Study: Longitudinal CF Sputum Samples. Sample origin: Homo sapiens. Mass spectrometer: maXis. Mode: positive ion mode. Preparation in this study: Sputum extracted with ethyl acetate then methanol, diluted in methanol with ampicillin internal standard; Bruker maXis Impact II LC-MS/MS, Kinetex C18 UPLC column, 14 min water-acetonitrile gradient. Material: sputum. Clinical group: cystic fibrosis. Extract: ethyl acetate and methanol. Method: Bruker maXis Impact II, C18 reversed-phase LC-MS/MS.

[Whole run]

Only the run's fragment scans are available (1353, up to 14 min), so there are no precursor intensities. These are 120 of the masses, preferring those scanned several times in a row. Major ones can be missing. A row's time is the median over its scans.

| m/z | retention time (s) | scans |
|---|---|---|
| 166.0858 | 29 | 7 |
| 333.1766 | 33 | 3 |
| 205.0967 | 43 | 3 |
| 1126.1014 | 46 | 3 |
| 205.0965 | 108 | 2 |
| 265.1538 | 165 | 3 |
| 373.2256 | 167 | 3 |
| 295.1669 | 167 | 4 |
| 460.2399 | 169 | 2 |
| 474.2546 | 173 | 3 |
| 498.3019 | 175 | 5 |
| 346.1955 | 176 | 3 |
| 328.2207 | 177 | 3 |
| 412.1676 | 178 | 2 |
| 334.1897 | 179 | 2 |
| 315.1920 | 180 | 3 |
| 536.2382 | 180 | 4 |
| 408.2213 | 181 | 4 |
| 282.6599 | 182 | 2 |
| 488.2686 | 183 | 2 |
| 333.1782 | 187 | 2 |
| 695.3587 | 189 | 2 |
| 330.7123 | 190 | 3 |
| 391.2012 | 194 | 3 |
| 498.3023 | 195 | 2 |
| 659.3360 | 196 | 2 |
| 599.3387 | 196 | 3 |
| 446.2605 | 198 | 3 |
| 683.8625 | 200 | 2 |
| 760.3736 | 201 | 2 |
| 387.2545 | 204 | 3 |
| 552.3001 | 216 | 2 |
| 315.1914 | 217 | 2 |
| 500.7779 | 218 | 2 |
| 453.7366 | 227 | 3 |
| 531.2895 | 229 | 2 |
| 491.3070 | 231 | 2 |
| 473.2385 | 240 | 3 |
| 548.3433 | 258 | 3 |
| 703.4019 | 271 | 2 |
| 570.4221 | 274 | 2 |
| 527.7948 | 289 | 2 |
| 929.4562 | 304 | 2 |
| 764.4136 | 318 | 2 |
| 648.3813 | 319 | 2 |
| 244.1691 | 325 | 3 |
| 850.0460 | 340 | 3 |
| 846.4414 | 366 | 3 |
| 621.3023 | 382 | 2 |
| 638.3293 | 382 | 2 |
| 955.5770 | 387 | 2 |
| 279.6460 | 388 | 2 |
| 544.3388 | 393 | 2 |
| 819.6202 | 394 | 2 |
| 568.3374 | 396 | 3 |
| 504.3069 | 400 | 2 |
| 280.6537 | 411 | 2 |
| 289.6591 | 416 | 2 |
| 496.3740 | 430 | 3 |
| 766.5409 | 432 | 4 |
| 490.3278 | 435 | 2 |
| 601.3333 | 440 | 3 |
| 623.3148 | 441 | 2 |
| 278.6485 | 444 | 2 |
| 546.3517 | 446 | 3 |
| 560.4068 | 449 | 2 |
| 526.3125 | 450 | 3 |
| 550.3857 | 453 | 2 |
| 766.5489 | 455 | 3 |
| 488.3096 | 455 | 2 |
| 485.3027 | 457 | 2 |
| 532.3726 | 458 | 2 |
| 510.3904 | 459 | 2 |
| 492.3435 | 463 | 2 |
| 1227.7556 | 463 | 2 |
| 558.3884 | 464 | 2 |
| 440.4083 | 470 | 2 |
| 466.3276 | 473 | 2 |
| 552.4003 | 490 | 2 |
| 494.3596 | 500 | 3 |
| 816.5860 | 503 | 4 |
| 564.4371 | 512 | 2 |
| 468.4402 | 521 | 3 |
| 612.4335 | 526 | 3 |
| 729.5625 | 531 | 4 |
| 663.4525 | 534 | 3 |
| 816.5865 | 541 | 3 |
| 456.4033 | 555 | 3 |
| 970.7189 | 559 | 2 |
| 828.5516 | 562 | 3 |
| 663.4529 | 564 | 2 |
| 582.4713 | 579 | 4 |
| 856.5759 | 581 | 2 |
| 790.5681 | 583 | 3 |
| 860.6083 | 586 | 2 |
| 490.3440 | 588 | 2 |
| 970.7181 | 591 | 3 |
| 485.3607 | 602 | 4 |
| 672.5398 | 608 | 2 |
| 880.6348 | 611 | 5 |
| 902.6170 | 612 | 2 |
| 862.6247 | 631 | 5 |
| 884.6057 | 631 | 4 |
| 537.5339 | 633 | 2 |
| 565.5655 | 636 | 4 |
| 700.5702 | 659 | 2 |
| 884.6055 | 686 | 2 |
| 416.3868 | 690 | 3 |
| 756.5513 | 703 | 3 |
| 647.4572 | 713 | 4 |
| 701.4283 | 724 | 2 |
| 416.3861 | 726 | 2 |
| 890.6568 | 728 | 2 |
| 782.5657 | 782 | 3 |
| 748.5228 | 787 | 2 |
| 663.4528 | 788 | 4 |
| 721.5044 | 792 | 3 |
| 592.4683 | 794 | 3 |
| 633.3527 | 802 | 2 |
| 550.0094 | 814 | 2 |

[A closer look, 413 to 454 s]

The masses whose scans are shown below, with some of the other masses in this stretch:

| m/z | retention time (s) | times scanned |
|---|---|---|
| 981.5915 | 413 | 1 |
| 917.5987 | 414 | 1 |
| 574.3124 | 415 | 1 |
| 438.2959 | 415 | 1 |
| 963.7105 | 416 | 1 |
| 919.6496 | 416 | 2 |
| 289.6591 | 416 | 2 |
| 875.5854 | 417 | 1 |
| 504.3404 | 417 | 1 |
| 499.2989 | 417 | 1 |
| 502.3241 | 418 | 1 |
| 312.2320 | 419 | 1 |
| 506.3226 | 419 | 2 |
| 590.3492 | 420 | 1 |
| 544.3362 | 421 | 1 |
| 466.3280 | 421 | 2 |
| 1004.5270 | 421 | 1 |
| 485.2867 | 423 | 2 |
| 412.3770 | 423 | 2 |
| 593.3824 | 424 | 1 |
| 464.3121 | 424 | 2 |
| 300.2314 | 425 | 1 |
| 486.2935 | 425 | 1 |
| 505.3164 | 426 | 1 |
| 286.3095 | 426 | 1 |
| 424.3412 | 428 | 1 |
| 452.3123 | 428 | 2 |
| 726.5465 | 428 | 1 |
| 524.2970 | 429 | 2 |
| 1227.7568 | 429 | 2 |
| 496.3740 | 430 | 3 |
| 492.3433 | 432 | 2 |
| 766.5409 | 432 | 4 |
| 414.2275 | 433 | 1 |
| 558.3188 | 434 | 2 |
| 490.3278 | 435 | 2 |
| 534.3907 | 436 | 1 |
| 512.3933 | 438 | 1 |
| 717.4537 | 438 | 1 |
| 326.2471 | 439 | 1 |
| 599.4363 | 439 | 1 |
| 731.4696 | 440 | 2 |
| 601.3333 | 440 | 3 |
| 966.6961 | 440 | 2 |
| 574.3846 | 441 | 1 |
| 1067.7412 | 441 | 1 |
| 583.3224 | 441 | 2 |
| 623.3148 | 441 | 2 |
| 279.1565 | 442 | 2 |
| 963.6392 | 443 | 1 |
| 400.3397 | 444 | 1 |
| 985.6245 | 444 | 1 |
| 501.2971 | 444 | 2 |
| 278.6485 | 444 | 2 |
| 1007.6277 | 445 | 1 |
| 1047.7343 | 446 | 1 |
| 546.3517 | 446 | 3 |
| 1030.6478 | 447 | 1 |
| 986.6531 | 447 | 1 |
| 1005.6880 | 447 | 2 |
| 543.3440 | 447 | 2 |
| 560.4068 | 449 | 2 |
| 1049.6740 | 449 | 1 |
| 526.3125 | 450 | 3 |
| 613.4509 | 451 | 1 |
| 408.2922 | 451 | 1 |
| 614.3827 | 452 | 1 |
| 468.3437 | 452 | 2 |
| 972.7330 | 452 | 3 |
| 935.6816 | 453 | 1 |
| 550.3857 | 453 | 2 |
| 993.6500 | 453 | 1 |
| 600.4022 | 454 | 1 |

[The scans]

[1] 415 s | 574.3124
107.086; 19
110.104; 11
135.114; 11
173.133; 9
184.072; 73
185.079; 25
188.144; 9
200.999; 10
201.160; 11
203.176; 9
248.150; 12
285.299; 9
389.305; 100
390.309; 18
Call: C28H49NO9P+; most likely C28H48NO9P as [M+H]+. No structure assigned. This scan alone may not settle the call.
Peak assignments:
107.086 C8H11+
248.150 C11H22NO5+
389.305 C25H41O3+ loss of C3H8NO6P

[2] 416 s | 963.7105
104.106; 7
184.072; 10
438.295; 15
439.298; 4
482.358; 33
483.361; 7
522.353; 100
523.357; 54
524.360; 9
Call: Best ion formula, uncertain: C48H105N2O12P2+. This ion alone may not settle the call. Some main peaks are unassigned, so the spectrum may be mixed.

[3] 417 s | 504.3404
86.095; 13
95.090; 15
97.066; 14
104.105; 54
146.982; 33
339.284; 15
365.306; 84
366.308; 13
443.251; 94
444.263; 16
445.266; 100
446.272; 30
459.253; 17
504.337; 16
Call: Tentatively the lipid LPC O-16:0 (C24H52NO6P, [M+Na]+).

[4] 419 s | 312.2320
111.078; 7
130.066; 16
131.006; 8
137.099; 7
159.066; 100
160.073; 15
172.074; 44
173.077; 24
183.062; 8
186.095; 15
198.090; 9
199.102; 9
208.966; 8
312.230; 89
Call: Best ion formula, uncertain: C21H30NO+. This scan alone may not settle the call.

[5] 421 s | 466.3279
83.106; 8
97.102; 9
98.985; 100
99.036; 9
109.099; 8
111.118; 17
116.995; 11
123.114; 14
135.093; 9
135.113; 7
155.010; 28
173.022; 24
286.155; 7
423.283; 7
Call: Best ion formula, uncertain: C23H49NO6P+.

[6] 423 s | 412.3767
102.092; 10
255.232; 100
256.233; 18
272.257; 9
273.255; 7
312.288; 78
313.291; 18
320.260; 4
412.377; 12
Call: Best ion formula, uncertain: C25H50NO3+. This scan alone may not settle the call.
Peak assignments:
255.232 C16H31O2+ loss of C9H19NO
272.257 C16H34NO2+ loss of C9H16O
312.288 C19H38NO2+ loss of C6H12O
412.377 precursor

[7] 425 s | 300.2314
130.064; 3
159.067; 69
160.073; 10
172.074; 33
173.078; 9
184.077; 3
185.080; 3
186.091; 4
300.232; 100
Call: C20H30NO+; most likely C20H29NO as [M+H]+. No structure assigned. Likely class: Quinolines and derivatives. This scan alone may not settle the call.
Ranked candidates for C20H29NO [M+H]+:
28% 2-Undecyl-4(1H)-quinolinone, CCCCCCCCCCCc1cc(=O)c2ccccc2[nH]1
72% something else
Peak assignments:
159.067 C10H9NO+•
172.074 C11H10NO+ loss of C9H20
186.091 C12H12NO+ loss of C8H18
300.232 precursor

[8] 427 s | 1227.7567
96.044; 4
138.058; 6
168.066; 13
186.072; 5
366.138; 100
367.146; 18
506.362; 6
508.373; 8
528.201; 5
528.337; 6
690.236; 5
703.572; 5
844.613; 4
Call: C60H111N2O23+; most likely C60H110N2O23 as [M+H]+. No structure assigned.
Ranked candidates for C60H110N2O23 [M+H]+:
14% Gb4Cer d18:1/16:0, CCCCCCCCCCCCCC=CC(O)C(COC1OC(CO)C(OC2OC(CO)C(OC3OC(CO)C(O)C(OC4OC(CO)C(O)C(O)C4NC(C)=O)C3O)C(O)C2O)C(O)C1O)NC(=O)CCCCCCCCCCCCCCC
8% GA1 d18:1/16:0, CCCCCCCCCCCCCC=CC(O)C(COC1OC(CO)C(OC2OC(CO)C(OC3OC(CO)C(O)C(OC4OC(CO)C(O)C(O)C4O)C3NC(C)=O)C(O)C2O)C(O)C1O)NC(=O)CCCCCCCCCCCCCCC
5% GA1 d20:0/14:1, CCCCC=CCCCCCCCC(=O)NC(COC1OC(CO)C(OC2OC(CO)C(OC3OC(CO)C(O)C(OC4OC(CO)C(O)C(O)C4O)C3NC(C)=O)C(O)C2O)C(O)C1O)C(O)CCCCCCCCCCCCCCCCC
5% GA1 d18:0/28:5, CCCCCCC=CCCCCCCCC(=O)NC(COC1OC(CO)C(OC2OC(CO)C(OC3OC(CO)C(O)C(OC4OC(CO)C(O)C(O)C4O)C3NC(C)=O)C(O)C2O)C(O)C1O)C(O)CCCCCCCCCCCCCCC
4% GA1 d18:0/32:6, CCCCCCCCCC=CCCCCC(=O)NC(COC1OC(CO)C(OC2OC(CO)C(OC3OC(CO)C(O)C(OC4OC(CO)C(O)C(O)C4O)C3NC(C)=O)C(O)C2O)C(O)C1O)C(O)CCCCCCCCCCCCCCC
64% something else
Peak assignments:
96.044 C5H6NO+
366.138 C14H24NO10+
367.146 C29H19+
506.362 C33H48NO3+
844.613 C46H86NO12+

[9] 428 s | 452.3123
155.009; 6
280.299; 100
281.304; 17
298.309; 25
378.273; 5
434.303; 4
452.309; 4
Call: Tentatively the lipid LPE O-17:1 (C22H46NO6P, [M+H]+).
Peak assignments:
280.299 C19H38N+ loss of C3H9O6P
298.309 C19H40NO+ loss of C3H7O5P
434.303 C22H45NO5P+ loss of H2O
452.309 precursor

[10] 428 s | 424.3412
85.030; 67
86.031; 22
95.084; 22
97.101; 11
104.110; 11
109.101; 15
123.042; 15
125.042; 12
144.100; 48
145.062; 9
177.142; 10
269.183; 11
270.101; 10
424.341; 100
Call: Best ion formula, uncertain: C25H46NO4+. Some main peaks are unassigned, so the spectrum may be mixed.

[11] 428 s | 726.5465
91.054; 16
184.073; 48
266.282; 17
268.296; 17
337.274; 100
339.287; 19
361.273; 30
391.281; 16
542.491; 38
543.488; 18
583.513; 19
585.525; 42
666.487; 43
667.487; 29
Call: Losses from the precursor: C2H8NO4P to 585.525. Small ions: 91.054 C7H7+. Possible markers: 91.054 (benzyl or tropylium).

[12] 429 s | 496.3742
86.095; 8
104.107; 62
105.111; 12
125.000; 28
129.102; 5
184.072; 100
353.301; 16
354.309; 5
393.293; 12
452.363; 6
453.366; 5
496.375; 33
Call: Tentatively the lipid LPC O-17:0 (C25H54NO6P, [M+H]+).
Peak assignments:
104.107 C5H14NO+
125.000 C2H6O4P+
184.072 C5H15NO4P+
496.375 precursor

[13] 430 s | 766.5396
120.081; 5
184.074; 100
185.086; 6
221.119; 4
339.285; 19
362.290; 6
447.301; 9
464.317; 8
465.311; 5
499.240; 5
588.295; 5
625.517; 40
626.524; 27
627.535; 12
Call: Best ion formula, uncertain: C43H77NO8P+.

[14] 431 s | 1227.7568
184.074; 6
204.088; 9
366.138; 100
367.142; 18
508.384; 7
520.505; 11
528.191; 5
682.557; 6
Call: C60H111N2O23+; most likely C60H110N2O23 as [M+H]+. No structure assigned.
Ranked candidates for C60H110N2O23 [M+H]+:
10% Gb4Cer d18:1/16:0, CCCCCCCCCCCCCC=CC(O)C(COC1OC(CO)C(OC2OC(CO)C(OC3OC(CO)C(O)C(OC4OC(CO)C(O)C(O)C4NC(C)=O)C3O)C(O)C2O)C(O)C1O)NC(=O)CCCCCCCCCCCCCCC
9% GA1 d18:1/16:0, CCCCCCCCCCCCCC=CC(O)C(COC1OC(CO)C(OC2OC(CO)C(OC3OC(CO)C(O)C(OC4OC(CO)C(O)C(O)C4O)C3NC(C)=O)C(O)C2O)C(O)C1O)NC(=O)CCCCCCCCCCCCCCC
6% GA1 d18:0/28:5, CCCCCCC=CCCCCCCCC(=O)NC(COC1OC(CO)C(OC2OC(CO)C(OC3OC(CO)C(O)C(OC4OC(CO)C(O)C(O)C4O)C3NC(C)=O)C(O)C2O)C(O)C1O)C(O)CCCCCCCCCCCCCCC
6% GA1 d20:0/14:1, CCCCC=CCCCCCCCC(=O)NC(COC1OC(CO)C(OC2OC(CO)C(OC3OC(CO)C(O)C(OC4OC(CO)C(O)C(O)C4O)C3NC(C)=O)C(O)C2O)C(O)C1O)C(O)CCCCCCCCCCCCCCCCC
5% GA1 d18:0/32:6, CCCCCCCCCC=CCCCCC(=O)NC(COC1OC(CO)C(OC2OC(CO)C(OC3OC(CO)C(O)C(OC4OC(CO)C(O)C(O)C4O)C3NC(C)=O)C(O)C2O)C(O)C1O)C(O)CCCCCCCCCCCCCCC
64% something else
Peak assignments:
366.138 C14H24NO10+
508.384 C26H54NO8+

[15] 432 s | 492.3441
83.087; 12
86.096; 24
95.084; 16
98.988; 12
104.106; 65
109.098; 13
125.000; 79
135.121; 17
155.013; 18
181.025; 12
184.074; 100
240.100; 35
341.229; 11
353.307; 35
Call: Tentatively the lipid LPC O-17:2 (C25H50NO6P, [M+H]+).
Peak assignments:
86.096 C5H12N+
95.084 C7H11+
104.106 C5H14NO+
125.000 C2H6O4P+
181.025 C5H10O5P+
184.074 C5H15NO4P+

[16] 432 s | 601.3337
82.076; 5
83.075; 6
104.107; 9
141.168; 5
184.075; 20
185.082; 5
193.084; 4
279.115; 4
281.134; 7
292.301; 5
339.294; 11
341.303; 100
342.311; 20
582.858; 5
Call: Tentatively the lipid LPI 18:0 (C27H53O12P, [M+H]+). This scan alone may not settle the call.
Peak assignments:
341.303 C21H41O3+

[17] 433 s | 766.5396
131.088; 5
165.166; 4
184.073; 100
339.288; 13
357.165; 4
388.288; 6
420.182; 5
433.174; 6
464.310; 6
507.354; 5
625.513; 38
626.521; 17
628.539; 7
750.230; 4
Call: Best ion formula, uncertain: C43H77NO8P+.
Peak assignments:
184.073 C5H15NO4P+
339.288 C21H39O3+
357.165 C14H30O8P+
464.310 C23H47NO6P+

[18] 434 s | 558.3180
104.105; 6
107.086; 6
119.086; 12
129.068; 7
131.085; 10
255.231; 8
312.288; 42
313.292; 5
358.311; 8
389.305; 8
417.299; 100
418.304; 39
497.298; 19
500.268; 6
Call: Best ion formula, uncertain: C28H49NO8P+.
Peak assignments:
107.086 C8H11+
131.085 C10H11+
255.231 C16H31O2+
312.288 C19H38NO2+
358.311 C24H40NO+
389.305 C25H41O3+ loss of C3H8NO5P
417.299 C26H41O4+ loss of C2H8NO4P

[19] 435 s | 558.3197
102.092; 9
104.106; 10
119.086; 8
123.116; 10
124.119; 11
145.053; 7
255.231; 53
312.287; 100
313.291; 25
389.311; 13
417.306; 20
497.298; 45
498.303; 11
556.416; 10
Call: Ion formula C28H49NO8P+; adduct and structure open. This scan alone may not settle the call.

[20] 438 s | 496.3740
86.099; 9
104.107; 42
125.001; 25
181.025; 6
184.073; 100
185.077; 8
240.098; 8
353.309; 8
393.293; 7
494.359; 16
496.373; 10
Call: Likely the lipid LPC O-17:0 (C25H54NO6P, [M+H]+).
Peak assignments:
104.107 C5H14NO+
181.025 C5H10O5P+
184.073 C5H15NO4P+
240.098 C8H19NO5P+
496.373 precursor

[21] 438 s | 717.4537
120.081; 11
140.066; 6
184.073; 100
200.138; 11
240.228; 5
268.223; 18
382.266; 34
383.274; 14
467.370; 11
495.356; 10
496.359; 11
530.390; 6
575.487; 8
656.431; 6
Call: Small ions: 120.081 C8H10N+.

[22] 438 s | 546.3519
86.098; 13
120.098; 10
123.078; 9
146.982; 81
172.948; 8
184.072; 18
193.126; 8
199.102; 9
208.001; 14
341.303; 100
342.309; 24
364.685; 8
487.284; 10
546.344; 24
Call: Tentatively the lipid LPC 18:0 or its isomer PC O-18:0 (C26H54NO7P, [M+Na]+).
Peak assignments:
123.078 C6H12NaO+
146.982 C2H5NaO4P+
341.303 C21H41O3+

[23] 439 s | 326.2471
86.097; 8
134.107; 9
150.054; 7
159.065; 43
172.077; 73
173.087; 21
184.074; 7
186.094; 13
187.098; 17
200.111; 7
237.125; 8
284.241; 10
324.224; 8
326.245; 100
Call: C22H32NO+; most likely C22H31NO as [M+H]+. No structure assigned.

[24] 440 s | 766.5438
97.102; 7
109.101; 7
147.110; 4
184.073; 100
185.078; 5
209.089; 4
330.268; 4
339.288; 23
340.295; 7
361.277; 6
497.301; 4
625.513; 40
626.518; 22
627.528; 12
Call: Small ions: 109.101 C8H13+, 97.102 C7H13+.

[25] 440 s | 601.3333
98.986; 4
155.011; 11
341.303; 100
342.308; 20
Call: Tentatively the lipid LPI 18:0 (C27H53O12P, [M+H]+).
Peak assignments:
155.011 C3H8O5P+
341.303 C21H41O3+

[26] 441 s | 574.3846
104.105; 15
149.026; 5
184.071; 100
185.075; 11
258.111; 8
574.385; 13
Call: Ion formula C30H57NO7P+; adduct and structure open. This scan alone may not settle the call.

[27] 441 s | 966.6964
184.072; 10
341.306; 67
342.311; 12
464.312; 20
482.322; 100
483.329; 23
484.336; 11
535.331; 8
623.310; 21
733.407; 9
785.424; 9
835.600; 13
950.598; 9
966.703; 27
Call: Best ion formula, uncertain: C51H101NO13P+. This scan alone may not settle the call.
Peak assignments:
184.072 C5H15NO4P+
482.322 C23H49NO7P+
483.329 C27H47O7+
966.703 precursor

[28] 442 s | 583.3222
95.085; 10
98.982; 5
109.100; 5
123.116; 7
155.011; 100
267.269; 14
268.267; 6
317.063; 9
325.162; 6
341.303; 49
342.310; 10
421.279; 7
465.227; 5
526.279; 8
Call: Best ion formula, uncertain: C27H52O11P+.

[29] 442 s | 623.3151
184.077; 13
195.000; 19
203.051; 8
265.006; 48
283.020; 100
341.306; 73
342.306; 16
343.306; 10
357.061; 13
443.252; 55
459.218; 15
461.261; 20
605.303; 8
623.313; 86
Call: Appears at about the same time as scan 16, and the two masses fit one molecule, C27H53O12P, as [M+H]+ there and [M+Na]+ here. Tentatively the lipid LPI 18:0 (C27H53O12P, [M+Na]+).
Peak assignments:
203.051 C6H12NaO6+
341.306 C21H41O3+
443.252 C21H41NaO6P+ loss of C6H12O6
461.261 C21H43NaO7P+ loss of C6H10O5
605.303 C27H51NaO11P+ loss of H2O
623.313 precursor

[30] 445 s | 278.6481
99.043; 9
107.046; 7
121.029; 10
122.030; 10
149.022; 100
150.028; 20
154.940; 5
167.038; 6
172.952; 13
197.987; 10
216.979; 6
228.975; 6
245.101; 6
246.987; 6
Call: Likely inorganic or metal-containing ion. This scan alone may not settle the call.

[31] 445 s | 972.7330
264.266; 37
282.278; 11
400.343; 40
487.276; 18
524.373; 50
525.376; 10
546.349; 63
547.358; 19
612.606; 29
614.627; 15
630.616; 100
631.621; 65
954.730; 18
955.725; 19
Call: Likely the lipid Hex2Cer 42:2;O2 (C54H101NO13, [M+H]+).
Peak assignments:
282.278 C18H36NO+
400.343 C23H46NO4+
546.349 C24H52NO12+
612.606 C42H78NO+
630.616 C42H80NO2+
955.725 C54H101NO12+•

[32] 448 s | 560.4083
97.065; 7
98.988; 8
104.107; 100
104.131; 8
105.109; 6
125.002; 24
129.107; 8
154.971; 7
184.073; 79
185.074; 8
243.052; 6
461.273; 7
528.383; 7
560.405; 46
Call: Ion formula C30H59NO6P+; adduct and structure open. This scan alone may not settle the call.
Peak assignments:
97.065 C6H9O+
104.107 C5H14NO+
184.073 C5H15NO4P+
528.383 C29H55NO5P+ loss of CH4O
560.405 precursor

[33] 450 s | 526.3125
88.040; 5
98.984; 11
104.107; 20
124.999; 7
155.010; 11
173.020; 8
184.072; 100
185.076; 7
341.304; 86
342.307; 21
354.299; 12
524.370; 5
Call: Tentatively the lipid LPS 18:0 (C24H48NO9P, [M+H]+).
Peak assignments:
88.040 C3H6NO2+
98.984 H4O4P+
104.107 C5H14NO+
124.999 C2H6O4P+
155.010 C3H8O5P+
173.020 C3H10O6P+
184.072 C5H15NO4P+
341.304 C21H41O3+ loss of C3H8NO6P
354.299 C21H40NO3+ loss of C3H9O6P

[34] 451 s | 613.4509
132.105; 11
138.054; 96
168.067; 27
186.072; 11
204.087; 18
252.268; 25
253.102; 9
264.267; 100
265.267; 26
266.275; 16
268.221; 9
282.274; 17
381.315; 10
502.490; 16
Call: No annotation.

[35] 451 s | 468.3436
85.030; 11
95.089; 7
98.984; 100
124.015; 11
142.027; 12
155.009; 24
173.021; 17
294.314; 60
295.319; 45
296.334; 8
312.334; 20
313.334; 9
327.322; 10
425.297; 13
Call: Tentatively the lipid LPE O-18:0 (C23H50NO6P, [M+H]+). This scan alone may not settle the call.
Peak assignments:
98.984 H4O4P+
124.015 C2H7NO3P+
142.027 C2H9NO4P+
155.009 C3H8O5P+
173.021 C3H10O6P+
294.314 C20H40N+

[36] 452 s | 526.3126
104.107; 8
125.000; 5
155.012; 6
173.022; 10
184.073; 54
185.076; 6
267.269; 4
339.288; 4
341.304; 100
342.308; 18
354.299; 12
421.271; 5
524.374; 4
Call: Tentatively the lipid LPS 18:0 (C24H48NO9P, [M+H]+).
Peak assignments:
104.107 C5H14NO+
125.000 C2H6O4P+
184.073 C5H15NO4P+
339.288 C21H39O3+ loss of C3H10NO6P
341.304 C21H41O3+ loss of C3H8NO6P
354.299 C21H40NO3+ loss of C3H9O6P
421.271 C21H42O6P+ loss of C3H7NO3

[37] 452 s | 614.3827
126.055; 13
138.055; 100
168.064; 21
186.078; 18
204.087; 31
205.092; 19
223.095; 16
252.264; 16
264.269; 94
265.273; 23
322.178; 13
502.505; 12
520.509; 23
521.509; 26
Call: Small ions: 138.055 C7H8NO2+, 126.055 C6H8NO2+.

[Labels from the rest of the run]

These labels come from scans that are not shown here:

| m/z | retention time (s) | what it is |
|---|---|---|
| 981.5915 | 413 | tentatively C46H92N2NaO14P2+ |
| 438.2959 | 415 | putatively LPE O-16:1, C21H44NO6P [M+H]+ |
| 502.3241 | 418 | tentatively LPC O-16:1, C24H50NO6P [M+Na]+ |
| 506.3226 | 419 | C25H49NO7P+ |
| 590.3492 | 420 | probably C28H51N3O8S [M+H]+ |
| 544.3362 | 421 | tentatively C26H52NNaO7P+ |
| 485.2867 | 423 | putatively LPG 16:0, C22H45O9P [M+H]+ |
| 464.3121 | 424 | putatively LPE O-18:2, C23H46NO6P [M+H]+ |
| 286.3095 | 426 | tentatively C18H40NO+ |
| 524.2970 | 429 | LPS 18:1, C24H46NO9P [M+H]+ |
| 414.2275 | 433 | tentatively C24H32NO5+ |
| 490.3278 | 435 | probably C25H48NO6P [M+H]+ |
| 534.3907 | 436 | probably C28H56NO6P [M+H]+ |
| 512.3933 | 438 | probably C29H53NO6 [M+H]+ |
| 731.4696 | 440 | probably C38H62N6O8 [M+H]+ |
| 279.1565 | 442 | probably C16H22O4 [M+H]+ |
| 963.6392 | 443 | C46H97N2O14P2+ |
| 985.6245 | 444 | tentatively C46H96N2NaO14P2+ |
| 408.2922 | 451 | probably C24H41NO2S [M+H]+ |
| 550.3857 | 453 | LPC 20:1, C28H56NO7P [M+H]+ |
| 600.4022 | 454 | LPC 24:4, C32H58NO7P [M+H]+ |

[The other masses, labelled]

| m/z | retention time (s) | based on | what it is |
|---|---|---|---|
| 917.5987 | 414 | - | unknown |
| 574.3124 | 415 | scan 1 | probably C28H48NO9P [M+H]+ |
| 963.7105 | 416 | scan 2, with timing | probably [2M+H]+ of the molecule that gives 504.3404 (tentatively LPC O-16:0) |
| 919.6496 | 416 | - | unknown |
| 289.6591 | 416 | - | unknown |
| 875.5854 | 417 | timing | probably [2M+H]+ of the molecule that gives 438.2959 (putatively LPE O-16:1) |
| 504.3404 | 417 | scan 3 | tentatively LPC O-16:0, C24H52NO6P [M+Na]+ |
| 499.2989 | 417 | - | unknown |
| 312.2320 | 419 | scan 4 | tentatively C21H30NO+ |
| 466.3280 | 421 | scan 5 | tentatively C23H49NO6P+ |
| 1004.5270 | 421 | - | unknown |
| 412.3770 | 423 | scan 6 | tentatively C25H50NO3+ |
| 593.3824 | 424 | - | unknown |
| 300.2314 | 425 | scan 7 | probably C20H29NO [M+H]+ |
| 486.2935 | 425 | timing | probably [M+Na]+ of the molecule that gives 464.3121 (putatively LPE O-18:2) |
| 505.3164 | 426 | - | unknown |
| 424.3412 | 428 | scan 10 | tentatively C25H46NO4+ (the spectrum may be mixed) |
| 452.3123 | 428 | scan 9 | tentatively LPE O-17:1, C22H46NO6P [M+H]+ |
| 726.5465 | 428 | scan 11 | unknown |
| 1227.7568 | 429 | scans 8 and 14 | probably C60H110N2O23 [M+H]+ |
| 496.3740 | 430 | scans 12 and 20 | likely LPC O-17:0, C25H54NO6P [M+H]+ |
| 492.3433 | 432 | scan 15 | tentatively LPC O-17:2, C25H50NO6P [M+H]+ |
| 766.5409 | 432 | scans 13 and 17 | tentatively C43H77NO8P+ |
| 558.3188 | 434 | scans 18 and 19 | tentatively C28H49NO8P+ |
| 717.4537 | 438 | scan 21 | unknown |
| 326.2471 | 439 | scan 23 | probably C22H31NO [M+H]+ |
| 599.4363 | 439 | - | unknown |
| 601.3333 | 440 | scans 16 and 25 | tentatively LPI 18:0, C27H53O12P [M+H]+ |
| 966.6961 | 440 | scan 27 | tentatively C51H101NO13P+ |
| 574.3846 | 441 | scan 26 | probably C30H57NO7P+ |
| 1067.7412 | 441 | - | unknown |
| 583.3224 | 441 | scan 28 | tentatively C27H52O11P+ |
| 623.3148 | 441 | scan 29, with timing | probably [M+Na]+ of the molecule that gives 601.3333 (tentatively LPI 18:0) |
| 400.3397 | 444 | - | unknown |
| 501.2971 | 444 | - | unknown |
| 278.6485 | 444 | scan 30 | probably an inorganic or metal-containing ion |
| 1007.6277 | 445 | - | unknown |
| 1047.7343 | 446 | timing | probably [2M+H]+ of the molecule that gives 546.3517 (tentatively LPC 18:0 or its isomer PC O-18:0) |
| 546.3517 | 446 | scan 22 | tentatively LPC 18:0 or its isomer PC O-18:0, C26H54NO7P [M+Na]+ |
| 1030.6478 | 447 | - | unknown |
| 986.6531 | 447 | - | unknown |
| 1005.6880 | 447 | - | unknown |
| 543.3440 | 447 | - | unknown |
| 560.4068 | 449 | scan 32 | probably C30H59NO6P+ |
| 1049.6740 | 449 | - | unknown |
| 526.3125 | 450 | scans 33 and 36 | tentatively LPS 18:0, C24H48NO9P [M+H]+ |
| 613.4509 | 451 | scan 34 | unknown |
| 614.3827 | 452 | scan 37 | unknown |
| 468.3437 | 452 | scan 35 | tentatively LPE O-18:0, C23H50NO6P [M+H]+ |
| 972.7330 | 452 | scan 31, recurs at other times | likely Hex2Cer 42:2;O2, C54H101NO13 [M+H]+ (perhaps background, or a peak's tail) |
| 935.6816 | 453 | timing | probably [2M+H]+ of the molecule that gives 468.3437 (tentatively LPE O-18:0) |
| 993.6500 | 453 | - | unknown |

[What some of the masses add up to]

- At 415 s, 2 masses probably come from one molecule, putatively LPE O-16:1 (C21H44NO6P): 438.2959 [M+H]+ and 875.5854 [2M+H]+.
- At 417 s, 2 masses probably come from one molecule, tentatively LPC O-16:0 (C24H52NO6P): 504.3404 [M+Na]+ and 963.7105 [2M+H]+.
- At 424 s, 2 masses probably come from one molecule, putatively LPE O-18:2 (C23H46NO6P): 464.3121 [M+H]+ and 486.2935 [M+Na]+.
- At 440 s, 2 masses probably come from one molecule, tentatively LPI 18:0 (C27H53O12P): 601.3333 [M+H]+ and 623.3148 [M+Na]+.
- At 446 s, 2 masses probably come from one molecule, tentatively LPC 18:0 or its isomer PC O-18:0 (C26H54NO7P): 546.3517 [M+Na]+ and 1047.7343 [2M+H]+.
- At 452 s, 2 masses probably come from one molecule, tentatively LPE O-18:0 (C23H50NO6P): 468.3437 [M+H]+ and 935.6816 [2M+H]+.